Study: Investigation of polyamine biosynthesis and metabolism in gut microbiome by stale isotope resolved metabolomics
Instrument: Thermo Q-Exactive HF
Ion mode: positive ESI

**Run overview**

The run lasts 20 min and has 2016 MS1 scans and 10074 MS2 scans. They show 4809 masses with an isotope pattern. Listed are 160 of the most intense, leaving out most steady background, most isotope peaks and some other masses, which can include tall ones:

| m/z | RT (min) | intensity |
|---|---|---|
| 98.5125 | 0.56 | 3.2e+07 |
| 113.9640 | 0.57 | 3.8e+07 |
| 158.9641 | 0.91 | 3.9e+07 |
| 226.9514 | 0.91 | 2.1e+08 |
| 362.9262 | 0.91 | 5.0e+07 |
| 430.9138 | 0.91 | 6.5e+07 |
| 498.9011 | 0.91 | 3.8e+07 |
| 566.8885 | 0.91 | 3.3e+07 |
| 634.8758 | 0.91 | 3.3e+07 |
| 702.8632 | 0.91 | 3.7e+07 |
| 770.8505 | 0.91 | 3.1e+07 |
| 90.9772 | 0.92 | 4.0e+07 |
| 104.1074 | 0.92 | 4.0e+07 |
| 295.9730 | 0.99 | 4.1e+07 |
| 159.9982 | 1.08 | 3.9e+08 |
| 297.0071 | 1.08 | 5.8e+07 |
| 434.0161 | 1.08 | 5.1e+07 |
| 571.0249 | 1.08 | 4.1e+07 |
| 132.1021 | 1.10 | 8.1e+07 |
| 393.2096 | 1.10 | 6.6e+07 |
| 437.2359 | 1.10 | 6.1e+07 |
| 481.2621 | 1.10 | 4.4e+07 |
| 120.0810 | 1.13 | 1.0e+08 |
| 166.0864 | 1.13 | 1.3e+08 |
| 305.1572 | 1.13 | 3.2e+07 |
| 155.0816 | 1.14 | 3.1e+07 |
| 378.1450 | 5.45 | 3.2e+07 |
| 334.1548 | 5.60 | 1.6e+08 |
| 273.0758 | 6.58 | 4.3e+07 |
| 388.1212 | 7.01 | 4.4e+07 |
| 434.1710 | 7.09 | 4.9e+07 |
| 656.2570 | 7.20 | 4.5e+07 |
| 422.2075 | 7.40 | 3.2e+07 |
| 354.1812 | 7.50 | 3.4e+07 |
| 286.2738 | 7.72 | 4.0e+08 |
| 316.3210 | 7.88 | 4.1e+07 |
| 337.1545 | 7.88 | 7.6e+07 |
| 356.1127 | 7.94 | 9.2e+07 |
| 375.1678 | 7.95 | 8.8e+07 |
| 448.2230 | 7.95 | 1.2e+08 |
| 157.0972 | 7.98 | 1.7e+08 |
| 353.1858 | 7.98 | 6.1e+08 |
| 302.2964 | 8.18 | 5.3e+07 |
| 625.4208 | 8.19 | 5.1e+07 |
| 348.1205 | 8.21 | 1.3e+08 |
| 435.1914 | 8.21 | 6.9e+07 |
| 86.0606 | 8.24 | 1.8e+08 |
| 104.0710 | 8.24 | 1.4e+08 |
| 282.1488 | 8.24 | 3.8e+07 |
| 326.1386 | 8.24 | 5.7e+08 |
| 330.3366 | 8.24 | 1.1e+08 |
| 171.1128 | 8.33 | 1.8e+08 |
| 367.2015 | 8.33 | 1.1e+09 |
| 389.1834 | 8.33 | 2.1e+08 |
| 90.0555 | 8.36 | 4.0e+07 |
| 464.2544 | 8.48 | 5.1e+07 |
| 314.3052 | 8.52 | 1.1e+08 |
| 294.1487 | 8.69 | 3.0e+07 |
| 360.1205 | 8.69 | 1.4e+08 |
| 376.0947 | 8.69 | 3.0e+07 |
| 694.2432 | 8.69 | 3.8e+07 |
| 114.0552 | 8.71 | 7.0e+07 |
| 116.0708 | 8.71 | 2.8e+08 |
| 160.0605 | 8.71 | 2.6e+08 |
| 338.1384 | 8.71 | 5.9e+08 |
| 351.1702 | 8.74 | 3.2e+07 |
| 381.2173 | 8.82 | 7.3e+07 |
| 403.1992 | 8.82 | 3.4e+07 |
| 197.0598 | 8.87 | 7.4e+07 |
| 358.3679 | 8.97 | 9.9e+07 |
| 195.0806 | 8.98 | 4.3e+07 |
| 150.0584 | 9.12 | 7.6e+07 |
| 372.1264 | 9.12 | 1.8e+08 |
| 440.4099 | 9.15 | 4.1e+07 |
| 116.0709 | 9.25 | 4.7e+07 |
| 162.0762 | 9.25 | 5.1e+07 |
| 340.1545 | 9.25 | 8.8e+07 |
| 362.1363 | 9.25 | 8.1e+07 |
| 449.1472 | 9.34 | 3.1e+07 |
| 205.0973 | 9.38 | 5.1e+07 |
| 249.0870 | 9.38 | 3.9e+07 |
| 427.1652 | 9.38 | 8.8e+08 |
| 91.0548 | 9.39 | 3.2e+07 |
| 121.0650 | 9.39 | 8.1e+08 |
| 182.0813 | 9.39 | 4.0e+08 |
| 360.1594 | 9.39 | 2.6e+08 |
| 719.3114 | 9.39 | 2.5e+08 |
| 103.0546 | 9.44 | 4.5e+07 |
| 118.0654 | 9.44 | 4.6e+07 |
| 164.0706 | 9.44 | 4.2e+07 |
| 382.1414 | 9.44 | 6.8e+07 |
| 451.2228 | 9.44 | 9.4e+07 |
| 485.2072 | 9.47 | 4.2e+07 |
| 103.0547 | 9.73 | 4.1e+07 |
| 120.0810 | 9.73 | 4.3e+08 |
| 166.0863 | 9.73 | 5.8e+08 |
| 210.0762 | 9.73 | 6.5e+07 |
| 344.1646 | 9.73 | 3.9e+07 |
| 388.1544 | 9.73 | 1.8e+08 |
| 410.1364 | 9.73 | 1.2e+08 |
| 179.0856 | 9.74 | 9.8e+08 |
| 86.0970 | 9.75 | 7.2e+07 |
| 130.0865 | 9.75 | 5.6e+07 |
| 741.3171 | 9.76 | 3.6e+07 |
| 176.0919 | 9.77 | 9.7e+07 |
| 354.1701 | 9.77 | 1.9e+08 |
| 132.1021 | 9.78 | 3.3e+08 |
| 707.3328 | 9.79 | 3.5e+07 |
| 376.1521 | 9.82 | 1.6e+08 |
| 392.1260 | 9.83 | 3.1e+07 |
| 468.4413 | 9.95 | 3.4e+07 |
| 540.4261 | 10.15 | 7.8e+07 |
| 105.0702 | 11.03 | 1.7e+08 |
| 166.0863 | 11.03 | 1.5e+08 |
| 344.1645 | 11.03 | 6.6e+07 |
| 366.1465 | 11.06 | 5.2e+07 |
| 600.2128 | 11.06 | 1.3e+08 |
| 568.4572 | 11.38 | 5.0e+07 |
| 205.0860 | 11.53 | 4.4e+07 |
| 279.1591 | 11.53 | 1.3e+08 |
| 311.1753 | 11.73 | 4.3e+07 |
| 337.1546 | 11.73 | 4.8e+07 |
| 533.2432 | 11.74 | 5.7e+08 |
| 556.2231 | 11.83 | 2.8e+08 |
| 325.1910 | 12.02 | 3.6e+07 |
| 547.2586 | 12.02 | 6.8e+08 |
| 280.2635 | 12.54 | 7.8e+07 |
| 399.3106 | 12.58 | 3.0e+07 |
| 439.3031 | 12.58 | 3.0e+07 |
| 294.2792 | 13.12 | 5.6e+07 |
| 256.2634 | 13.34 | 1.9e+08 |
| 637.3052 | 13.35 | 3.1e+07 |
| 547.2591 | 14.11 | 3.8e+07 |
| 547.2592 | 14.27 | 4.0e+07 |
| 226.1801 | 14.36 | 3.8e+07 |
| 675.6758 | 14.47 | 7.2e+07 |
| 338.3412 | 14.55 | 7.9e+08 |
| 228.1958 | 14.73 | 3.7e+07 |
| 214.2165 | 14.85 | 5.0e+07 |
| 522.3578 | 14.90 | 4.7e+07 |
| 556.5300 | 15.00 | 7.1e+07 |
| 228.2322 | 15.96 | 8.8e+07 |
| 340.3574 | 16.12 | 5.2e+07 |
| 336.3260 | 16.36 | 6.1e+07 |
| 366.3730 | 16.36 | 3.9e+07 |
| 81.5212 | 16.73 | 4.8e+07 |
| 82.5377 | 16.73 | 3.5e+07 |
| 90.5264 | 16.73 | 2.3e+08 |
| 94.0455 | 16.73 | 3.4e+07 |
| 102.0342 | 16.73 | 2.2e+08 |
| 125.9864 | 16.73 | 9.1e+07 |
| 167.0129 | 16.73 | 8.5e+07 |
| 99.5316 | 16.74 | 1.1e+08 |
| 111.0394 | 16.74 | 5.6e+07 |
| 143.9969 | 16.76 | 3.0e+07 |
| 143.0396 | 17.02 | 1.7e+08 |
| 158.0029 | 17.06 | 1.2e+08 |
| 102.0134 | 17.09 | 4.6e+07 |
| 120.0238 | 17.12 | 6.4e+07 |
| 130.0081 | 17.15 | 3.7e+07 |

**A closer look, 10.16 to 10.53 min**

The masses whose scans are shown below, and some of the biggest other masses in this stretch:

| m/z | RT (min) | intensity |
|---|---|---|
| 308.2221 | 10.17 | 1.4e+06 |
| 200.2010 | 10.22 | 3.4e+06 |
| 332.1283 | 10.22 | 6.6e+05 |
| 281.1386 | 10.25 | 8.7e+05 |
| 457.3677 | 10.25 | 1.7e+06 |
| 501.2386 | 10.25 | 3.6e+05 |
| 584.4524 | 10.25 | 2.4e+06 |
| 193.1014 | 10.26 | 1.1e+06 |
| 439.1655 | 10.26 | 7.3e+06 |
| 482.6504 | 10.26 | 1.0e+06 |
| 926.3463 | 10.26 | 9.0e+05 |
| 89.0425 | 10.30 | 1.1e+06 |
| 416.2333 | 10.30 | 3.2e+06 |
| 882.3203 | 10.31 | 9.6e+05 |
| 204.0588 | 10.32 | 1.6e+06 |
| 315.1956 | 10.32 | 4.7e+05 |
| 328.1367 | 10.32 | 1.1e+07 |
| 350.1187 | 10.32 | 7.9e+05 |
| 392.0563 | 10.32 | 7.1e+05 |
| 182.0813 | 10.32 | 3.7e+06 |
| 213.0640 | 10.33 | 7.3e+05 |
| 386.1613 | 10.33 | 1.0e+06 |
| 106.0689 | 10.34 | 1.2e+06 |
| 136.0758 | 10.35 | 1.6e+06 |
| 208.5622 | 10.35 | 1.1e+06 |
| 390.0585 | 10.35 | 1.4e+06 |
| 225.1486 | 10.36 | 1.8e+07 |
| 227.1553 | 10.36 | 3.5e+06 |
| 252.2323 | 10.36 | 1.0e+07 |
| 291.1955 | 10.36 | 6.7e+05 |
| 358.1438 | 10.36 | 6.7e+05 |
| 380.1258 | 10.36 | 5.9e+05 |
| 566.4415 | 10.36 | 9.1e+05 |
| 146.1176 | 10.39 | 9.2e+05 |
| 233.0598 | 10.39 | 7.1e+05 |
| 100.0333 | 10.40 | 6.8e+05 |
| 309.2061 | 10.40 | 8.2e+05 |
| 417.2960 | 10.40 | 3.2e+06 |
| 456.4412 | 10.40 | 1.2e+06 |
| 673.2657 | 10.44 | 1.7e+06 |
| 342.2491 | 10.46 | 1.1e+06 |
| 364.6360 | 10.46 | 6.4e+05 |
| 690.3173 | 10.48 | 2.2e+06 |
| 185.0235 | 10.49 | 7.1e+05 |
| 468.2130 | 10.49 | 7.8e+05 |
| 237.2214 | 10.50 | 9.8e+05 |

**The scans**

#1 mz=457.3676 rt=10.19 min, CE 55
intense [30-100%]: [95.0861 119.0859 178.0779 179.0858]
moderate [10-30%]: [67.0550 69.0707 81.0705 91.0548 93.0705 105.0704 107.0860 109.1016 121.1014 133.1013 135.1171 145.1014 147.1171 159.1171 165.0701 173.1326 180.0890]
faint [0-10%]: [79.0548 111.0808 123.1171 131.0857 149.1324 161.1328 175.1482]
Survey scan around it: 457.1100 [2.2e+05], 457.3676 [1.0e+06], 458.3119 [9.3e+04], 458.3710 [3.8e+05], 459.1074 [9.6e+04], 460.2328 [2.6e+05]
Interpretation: Composition C30H49O3+; not identified further. Estimated probability 1.00.
Peak formulas, by exact mass:
67.0550: C5H7+
69.0707: C5H9+
79.0548: C6H7+
81.0705: C6H9+
91.0548: C7H7+
93.0705: C7H9+
95.0861: C7H11+
105.0704: C8H9+
107.0860: C8H11+
109.1016: C8H13+
111.0808: C7H11O+
119.0859: C9H11+
121.1014: C9H13+
123.1171: C9H15+
131.0857: C10H11+
133.1013: C10H13+
135.1171: C10H15+
145.1014: C11H13+
147.1171: C11H15+
149.1324: C11H17+
159.1171: C12H15+
161.1328: C12H17+
165.0701: C13H9+
173.1326: C13H17+
175.1482: C13H19+
178.0779: C14H10+•
179.0858: C14H11+

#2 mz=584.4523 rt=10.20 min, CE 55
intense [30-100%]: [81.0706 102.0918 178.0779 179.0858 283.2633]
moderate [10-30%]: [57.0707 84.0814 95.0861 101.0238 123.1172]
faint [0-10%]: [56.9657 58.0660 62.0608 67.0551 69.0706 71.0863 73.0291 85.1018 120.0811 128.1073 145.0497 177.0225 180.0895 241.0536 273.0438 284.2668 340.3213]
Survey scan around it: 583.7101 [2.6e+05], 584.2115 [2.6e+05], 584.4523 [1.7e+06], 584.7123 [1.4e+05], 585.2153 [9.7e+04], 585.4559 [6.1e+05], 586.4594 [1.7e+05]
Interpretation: Likely formula C33H61NO7 ([M+H]+, ion C33H62NO7+). Estimated probability 0.73.
Peak formulas, by exact mass:
57.0707: C4H9+
62.0608: C2H8NO+
67.0551: C5H7+
69.0706: C5H9+
71.0863: C5H11+
73.0291: C3H5O2+
81.0706: C6H9+
84.0814: C5H10N+
85.1018: C6H13+
95.0861: C7H11+
101.0238: C4H5O3+
102.0918: C5H12NO+
120.0811: C8H10N+
123.1172: C9H15+
128.1073: C7H14NO+
145.0497: C6H9O4+
178.0779: C14H10+•
179.0858: C14H11+

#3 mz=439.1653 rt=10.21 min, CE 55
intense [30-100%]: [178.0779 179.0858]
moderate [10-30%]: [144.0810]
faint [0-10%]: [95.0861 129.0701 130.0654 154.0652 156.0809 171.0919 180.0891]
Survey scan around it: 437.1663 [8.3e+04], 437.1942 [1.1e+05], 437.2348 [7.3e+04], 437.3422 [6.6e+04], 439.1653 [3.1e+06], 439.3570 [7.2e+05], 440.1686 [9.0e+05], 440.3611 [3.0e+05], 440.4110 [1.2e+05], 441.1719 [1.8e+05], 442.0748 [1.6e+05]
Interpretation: [M+H]+ of C27H22N2O4; a weak lead is O=C(O)C1Cc2c([nH]c3ccccc23)CN1C(=O)OCC1c2ccccc2-c2ccccc21 or something close to it. Estimated probability 0.50.
Peak formulas, by exact mass:
130.0654: C9H8N+
144.0810: C10H10N+
154.0652: C11H8N+
156.0809: C11H10N+
171.0919: C11H11N2+
178.0779: C14H10+•
179.0858: C14H11+
Structure candidates for C27H22N2O4 [M+H]+, most likely first:
O=C(O)C1Cc2c([nH]c3ccccc23)CN1C(=O)OCC1c2ccccc2-c2ccccc21, p=0.18
O=C(O)C1c2[nH]c3ccccc3c2CCN1C(=O)OCC1c2ccccc2-c2ccccc21, p=0.09
other, p=0.73

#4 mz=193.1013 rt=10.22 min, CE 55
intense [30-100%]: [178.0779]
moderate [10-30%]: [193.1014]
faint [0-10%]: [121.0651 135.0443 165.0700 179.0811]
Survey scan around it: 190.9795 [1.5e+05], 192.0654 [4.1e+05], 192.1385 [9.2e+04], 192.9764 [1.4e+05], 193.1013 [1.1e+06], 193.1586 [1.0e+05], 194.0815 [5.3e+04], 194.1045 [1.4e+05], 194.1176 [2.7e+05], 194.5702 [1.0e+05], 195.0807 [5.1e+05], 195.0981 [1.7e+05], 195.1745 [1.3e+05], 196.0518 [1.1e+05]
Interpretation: Composition C15H13+; not identified further. Estimated probability 0.96.
Peak formulas, by exact mass:
165.0700: C13H9+
178.0779: C14H10+•
193.1014: C15H13+ (precursor)
Structure candidates for C15H14O [M+H-H2O]+, most likely first:
10-methyl-9,10-dihydroanthracen-9-ol, CC1c2ccccc2C(O)c2ccccc21, p=0.09
p-Methoxystilbene, COc1ccc(C=Cc2ccccc2)cc1, p=0.07
other, p=0.84

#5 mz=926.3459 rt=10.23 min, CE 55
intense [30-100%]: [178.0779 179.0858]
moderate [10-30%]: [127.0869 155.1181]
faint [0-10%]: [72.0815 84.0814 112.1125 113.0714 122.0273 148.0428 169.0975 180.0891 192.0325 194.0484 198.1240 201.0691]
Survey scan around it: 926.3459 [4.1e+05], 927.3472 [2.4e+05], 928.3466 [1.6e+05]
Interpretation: Low-mass fragments fit 127.0869 C6H11N2O+, 113.0714 C5H9N2O+, 72.0815 C4H10N+. No formula scored well. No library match.

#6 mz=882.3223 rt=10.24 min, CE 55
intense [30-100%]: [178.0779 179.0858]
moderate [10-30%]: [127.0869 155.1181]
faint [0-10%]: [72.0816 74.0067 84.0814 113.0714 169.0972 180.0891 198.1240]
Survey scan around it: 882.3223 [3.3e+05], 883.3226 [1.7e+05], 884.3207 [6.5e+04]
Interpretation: Low-mass fragments fit 127.0869 C6H11N2O+, 113.0714 C5H9N2O+, 72.0816 C4H10N+. No formula scored well. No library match.

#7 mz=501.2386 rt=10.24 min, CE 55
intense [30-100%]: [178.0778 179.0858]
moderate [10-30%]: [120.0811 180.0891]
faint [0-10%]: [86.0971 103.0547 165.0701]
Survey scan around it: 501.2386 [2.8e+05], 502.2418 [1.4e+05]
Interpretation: Composition C30H33N2O5+; not identified further. Estimated probability 1.00.
Peak formulas, by exact mass:
86.0971: C5H12N+
120.0811: C8H10N+
165.0701: C13H9+
178.0778: C14H10+•
179.0858: C14H11+

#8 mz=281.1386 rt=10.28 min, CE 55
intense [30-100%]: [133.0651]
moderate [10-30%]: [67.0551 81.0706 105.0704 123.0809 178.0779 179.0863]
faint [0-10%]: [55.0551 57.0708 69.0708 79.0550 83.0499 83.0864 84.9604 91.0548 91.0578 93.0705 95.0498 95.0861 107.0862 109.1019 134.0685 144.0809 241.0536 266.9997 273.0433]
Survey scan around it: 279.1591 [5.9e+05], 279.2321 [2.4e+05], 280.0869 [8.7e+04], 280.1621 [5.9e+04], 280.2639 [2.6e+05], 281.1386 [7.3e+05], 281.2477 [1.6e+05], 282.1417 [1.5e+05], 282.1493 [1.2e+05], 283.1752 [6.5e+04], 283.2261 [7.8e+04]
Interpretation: Composition C15H21O5+; not identified further. Estimated probability 0.96.
Peak formulas, by exact mass:
55.0551: C4H7+
67.0551: C5H7+
69.0708: C5H9+
79.0550: C6H7+
81.0706: C6H9+
83.0499: C5H7O+
91.0548: C7H7+
93.0705: C7H9+
95.0861: C7H11+
105.0704: C8H9+
107.0862: C8H11+
123.0809: C8H11O+
133.0651: C9H9O+
178.0779: C14H10+•
179.0863: C14H11+

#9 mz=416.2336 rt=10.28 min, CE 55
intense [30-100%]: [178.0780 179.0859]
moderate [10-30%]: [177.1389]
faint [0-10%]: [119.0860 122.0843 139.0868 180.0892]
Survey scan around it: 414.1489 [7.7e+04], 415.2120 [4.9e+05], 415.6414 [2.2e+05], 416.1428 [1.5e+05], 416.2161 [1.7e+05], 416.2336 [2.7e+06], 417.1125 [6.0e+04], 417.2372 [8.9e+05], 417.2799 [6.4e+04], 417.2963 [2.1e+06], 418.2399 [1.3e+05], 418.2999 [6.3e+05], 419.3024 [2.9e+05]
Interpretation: Ion C26H30N3O2+; neutral C26H29N3O2, RDBE 14; structure open.
Peak formulas, by exact mass:
119.0860: C9H11+
177.1389: C11H17N2+
178.0780: C14H10+•
179.0859: C14H11+

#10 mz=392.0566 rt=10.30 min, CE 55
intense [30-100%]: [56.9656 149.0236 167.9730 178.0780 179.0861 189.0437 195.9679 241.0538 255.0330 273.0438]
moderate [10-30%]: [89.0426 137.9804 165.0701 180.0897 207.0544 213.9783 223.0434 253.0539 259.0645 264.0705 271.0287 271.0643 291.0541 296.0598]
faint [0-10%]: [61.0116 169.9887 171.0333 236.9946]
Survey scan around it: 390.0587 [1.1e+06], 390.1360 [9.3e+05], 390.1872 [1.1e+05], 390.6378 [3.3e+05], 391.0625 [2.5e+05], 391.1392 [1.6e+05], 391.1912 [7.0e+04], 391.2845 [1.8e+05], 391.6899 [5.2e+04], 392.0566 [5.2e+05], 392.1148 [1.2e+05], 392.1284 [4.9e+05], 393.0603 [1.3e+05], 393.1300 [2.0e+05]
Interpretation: Likely calcium adduct ion: CaC12H20N2O8S+. Estimated probability 0.52. The spectrum may be mixed.

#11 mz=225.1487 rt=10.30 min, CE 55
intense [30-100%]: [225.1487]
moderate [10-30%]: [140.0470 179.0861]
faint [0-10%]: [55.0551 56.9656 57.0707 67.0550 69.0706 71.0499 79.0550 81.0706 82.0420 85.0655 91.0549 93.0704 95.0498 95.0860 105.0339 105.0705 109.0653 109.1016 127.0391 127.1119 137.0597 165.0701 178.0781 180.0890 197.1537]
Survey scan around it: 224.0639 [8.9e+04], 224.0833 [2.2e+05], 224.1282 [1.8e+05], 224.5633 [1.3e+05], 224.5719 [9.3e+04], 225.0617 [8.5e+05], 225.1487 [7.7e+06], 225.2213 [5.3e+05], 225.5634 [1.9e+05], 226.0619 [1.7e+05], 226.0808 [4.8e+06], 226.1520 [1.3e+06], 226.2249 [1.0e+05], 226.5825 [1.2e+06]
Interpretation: Likely formula C13H20O3 ([M+H]+, ion C13H21O3+). Estimated probability 1.00. Class: Pyrans.
Peak formulas, by exact mass:
55.0551: C4H7+
57.0707: C4H9+
67.0550: C5H7+
69.0706: C5H9+
71.0499: C4H7O+
79.0550: C6H7+
81.0706: C6H9+
85.0655: C5H9O+
91.0549: C7H7+
93.0704: C7H9+
95.0498: C6H7O+
95.0860: C7H11+
105.0339: C7H5O+
105.0705: C8H9+
109.0653: C7H9O+
109.1016: C8H13+
127.0391: C6H7O3+
127.1119: C8H15O+
137.0597: C8H9O2+
140.0470: C7H8O3+•
197.1537: C12H21O2+
225.1487: C13H21O3+ (precursor)
Structure candidates for C13H20O3 [M+H]+, most likely first:
6-heptyl-4-methoxypyran-2-one, CCCCCCCc1cc(OC)cc(=O)o1, p=0.18
5-heptyl-4-hydroxy-3-methylpyran-2-one, CCCCCCCc1coc(=O)c(C)c1O, p=0.04
other, p=0.78

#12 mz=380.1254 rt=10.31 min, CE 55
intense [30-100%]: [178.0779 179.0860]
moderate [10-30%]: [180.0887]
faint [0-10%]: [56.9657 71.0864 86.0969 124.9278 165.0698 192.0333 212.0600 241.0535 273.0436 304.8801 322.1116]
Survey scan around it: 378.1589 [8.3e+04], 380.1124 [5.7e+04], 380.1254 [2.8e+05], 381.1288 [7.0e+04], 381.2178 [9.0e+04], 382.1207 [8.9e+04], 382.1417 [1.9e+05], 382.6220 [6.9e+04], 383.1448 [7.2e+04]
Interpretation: Ranked ion formulas (unconfirmed): C15H23N3NaO5S+ 0.14. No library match.

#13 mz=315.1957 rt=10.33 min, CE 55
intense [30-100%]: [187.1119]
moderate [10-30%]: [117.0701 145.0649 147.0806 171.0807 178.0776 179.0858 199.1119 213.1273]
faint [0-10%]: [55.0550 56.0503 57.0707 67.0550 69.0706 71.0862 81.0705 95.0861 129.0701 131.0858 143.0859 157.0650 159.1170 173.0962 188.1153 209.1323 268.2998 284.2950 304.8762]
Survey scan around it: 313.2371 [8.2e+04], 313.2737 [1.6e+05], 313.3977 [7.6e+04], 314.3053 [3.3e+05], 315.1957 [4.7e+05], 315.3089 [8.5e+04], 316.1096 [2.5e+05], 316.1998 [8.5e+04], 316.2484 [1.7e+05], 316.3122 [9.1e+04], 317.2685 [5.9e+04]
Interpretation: Likely formula C20H26O3 ([M+H]+, ion C20H27O3+). Estimated probability 0.95.
Peak formulas, by exact mass:
55.0550: C4H7+
57.0707: C4H9+
67.0550: C5H7+
69.0706: C5H9+
71.0862: C5H11+
81.0705: C6H9+
95.0861: C7H11+
117.0701: C9H9+
129.0701: C10H9+
131.0858: C10H11+
143.0859: C11H11+
145.0649: C10H9O+
147.0806: C10H11O+
157.0650: C11H9O+
159.1170: C12H15+
171.0807: C12H11O+
173.0962: C12H13O+
187.1119: C13H15O+
199.1119: C14H15O+

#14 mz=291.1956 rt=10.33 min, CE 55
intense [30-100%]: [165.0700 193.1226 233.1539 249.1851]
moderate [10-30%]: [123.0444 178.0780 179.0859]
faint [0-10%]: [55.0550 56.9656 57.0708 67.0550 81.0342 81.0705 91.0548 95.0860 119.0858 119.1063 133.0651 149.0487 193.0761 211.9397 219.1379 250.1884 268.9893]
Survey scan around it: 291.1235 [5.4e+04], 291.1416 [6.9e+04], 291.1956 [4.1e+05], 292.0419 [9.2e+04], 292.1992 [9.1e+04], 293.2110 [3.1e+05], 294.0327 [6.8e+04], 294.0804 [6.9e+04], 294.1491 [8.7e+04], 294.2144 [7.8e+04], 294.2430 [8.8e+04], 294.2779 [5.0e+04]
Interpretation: Likely formula C18H26O3 ([M+H]+, ion C18H27O3+).

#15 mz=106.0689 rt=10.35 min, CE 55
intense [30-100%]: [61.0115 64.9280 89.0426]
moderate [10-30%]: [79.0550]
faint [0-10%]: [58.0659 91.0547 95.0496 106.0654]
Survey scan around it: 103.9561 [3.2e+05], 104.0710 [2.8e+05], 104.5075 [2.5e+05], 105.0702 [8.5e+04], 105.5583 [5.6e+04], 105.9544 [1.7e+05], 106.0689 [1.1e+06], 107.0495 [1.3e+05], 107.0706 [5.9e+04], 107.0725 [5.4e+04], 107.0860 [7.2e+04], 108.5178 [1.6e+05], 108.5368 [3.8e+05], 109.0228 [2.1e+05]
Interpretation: Composition C4H12NS+; not identified further. Estimated probability 1.00.
Peak formulas, by exact mass:
61.0115: C2H5S+
89.0426: C4H9S+

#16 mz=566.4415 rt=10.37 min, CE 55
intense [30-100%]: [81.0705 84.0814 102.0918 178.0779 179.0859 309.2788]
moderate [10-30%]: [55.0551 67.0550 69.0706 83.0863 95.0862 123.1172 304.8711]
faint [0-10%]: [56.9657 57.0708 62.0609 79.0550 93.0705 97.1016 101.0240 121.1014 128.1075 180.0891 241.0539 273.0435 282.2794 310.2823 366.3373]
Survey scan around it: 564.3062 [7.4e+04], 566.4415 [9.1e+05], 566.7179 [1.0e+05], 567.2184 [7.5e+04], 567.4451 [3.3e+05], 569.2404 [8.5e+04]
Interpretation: Likely formula C33H59NO6 ([M+H]+, ion C33H60NO6+). Estimated probability 0.78.
Peak formulas, by exact mass:
55.0551: C4H7+
57.0708: C4H9+
62.0609: C2H8NO+
67.0550: C5H7+
69.0706: C5H9+
79.0550: C6H7+
81.0705: C6H9+
83.0863: C6H11+
84.0814: C5H10N+
93.0705: C7H9+
95.0862: C7H11+
97.1016: C7H13+
102.0918: C5H12NO+
121.1014: C9H13+
123.1172: C9H15+
128.1075: C7H14NO+
178.0779: C14H10+•
179.0859: C14H11+
366.3373: C23H44NO2+
Structure candidates for C33H59NO6 [M+H]+, most likely first:
CCCCCCCCC=CCCCCCCCC(=O)OCCN1C(C)(C)CC(OC(=O)CCC(=O)O)CC1(C)C (in silico), p=0.12
other, p=0.88

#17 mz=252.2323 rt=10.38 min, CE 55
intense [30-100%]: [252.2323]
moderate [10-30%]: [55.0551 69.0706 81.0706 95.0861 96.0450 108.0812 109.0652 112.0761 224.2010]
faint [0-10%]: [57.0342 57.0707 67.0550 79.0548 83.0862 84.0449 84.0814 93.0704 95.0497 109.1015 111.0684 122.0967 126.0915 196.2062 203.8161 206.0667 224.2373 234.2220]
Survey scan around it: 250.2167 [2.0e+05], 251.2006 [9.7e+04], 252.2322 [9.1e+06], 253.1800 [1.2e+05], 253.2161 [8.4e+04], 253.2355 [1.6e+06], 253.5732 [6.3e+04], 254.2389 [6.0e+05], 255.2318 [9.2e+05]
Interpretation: Composition C16H30NO+; not identified further. Estimated probability 0.99.
Peak formulas, by exact mass:
55.0551: C4H7+
57.0342: C3H5O+
57.0707: C4H9+
67.0550: C5H7+
69.0706: C5H9+
79.0548: C6H7+
81.0706: C6H9+
83.0862: C6H11+
84.0449: C4H6NO+
84.0814: C5H10N+
93.0704: C7H9+
95.0497: C6H7O+
95.0861: C7H11+
96.0450: C5H6NO+
108.0812: C7H10N+
109.0652: C7H9O+
109.1015: C8H13+
112.0761: C6H10NO+
122.0967: C8H12N+
126.0915: C7H12NO+
196.2062: C13H26N+
234.2220: C16H28N+
252.2323: C16H30NO+ (precursor)

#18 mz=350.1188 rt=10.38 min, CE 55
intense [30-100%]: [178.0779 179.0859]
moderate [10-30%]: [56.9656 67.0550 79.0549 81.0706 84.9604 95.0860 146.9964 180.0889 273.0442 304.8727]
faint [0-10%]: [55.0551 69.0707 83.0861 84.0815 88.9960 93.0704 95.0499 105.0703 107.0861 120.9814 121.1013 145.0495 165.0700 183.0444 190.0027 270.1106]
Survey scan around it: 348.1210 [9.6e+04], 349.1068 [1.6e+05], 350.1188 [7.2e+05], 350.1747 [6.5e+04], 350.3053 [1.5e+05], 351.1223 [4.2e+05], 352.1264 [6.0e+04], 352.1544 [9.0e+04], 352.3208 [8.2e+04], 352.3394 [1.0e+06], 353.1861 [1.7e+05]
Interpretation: Low-mass fragments fit 121.1013 C9H13+, 107.0861 C8H11+, 105.0703 C8H9+, 95.0860 C7H11+, 95.0499 C6H7O+, 93.0704 C7H9+, 84.0815 C5H10N+, 83.0861 C6H11+, 81.0706 C6H9+, 79.0549 C6H7+, 69.0707 C5H9+, 67.0550 C5H7+. No formula scored well. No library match.

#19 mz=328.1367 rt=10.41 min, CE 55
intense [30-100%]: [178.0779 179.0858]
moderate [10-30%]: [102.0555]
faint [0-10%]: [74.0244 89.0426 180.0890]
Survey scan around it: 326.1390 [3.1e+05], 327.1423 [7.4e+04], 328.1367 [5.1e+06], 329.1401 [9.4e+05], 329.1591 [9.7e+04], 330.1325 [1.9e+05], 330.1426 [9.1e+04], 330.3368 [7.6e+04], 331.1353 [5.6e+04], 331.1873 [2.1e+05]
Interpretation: Likely formula C19H21NO2S ([M+H]+, ion C19H22NO2S+). Estimated probability 0.99.
Peak formulas, by exact mass:
74.0244: C2H4NO2+
89.0426: C4H9S+
102.0555: C4H8NO2+
178.0779: C14H10+•
179.0858: C14H11+
Structure candidates for C19H21NO2S [M+H]+, most likely first:
9H-fluoren-9-ylmethyl N-(3-methylsulfanylpropyl)carbamate, CSCCCNC(=O)OCC1c2ccccc2-c2ccccc21 (in silico), p=0.21
other, p=0.79

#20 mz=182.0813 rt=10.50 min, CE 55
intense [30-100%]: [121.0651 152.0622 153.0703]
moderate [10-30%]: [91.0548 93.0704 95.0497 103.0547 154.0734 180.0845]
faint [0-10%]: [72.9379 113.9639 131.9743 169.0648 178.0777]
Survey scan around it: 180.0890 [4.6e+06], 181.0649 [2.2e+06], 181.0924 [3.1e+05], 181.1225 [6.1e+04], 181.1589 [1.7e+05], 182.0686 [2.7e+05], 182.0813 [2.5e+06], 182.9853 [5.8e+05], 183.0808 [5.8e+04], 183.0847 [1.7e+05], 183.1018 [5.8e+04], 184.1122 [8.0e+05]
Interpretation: Composition C9H12NO3+; not identified further. Estimated probability 0.94.
Peak formulas, by exact mass:
91.0548: C7H7+
93.0704: C7H9+
95.0497: C6H7O+
103.0547: C8H7+
121.0651: C8H9O+

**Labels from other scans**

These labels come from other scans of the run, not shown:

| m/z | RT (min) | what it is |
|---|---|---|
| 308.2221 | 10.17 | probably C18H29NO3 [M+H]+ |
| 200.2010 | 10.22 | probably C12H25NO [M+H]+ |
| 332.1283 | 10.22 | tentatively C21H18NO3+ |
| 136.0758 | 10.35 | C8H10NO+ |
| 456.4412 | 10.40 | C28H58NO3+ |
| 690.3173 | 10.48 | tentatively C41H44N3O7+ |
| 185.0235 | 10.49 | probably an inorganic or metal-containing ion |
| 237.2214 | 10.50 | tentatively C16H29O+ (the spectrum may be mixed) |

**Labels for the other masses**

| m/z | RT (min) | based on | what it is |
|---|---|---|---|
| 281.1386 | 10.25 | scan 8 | C15H21O5+ |
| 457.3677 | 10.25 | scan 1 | C30H49O3+ |
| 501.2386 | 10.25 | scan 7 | C30H33N2O5+ |
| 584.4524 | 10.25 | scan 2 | probably C33H61NO7 [M+H]+ |
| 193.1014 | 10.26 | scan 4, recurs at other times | C15H13+ (perhaps background, or a peak's tail) |
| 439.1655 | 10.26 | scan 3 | tentatively O=C(O)C1Cc2c([nH]c3ccccc23)CN1C(=O)OCC1c2ccccc2-c2ccccc21 or an isomer, C27H22N2O4 [M+H]+ |
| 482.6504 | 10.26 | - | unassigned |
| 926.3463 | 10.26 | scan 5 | unassigned |
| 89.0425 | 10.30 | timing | probably an in-source fragment of the molecule that gives 106.0689 (C4H12NS+) |
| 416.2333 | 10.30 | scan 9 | C26H30N3O2+ |
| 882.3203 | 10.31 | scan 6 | unassigned |
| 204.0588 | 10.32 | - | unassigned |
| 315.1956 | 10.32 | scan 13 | probably C20H26O3 [M+H]+ |
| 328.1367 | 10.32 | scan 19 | probably C19H21NO2S [M+H]+ |
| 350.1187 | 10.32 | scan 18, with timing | probably [M+Na]+ of the molecule that gives 328.1367 (C19H21NO2S) |
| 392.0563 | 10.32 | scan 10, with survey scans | probably an isotope peak of 390.0585 |
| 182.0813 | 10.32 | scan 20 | C9H12NO3+ |
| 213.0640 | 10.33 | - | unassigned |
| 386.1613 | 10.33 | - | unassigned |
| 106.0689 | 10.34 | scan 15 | C4H12NS+ |
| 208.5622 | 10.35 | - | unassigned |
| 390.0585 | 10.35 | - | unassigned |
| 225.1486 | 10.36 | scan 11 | probably C13H20O3 [M+H]+ |
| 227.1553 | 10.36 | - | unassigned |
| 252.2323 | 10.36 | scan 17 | C16H30NO+ |
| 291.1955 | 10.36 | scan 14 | probably C18H26O3 [M+H]+ |
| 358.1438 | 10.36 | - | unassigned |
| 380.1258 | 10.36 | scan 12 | unassigned |
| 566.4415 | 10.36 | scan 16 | probably C33H59NO6 [M+H]+ |
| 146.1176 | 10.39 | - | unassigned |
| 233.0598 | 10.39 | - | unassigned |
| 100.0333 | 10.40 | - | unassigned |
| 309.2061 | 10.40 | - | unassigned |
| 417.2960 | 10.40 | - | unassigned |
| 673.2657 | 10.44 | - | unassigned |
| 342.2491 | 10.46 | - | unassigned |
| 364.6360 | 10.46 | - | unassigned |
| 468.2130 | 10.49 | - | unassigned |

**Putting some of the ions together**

- At 10.32 min, 2 masses probably come from one molecule, C19H21NO2S: 328.1367 [M+H]+ and 350.1187 [M+Na]+.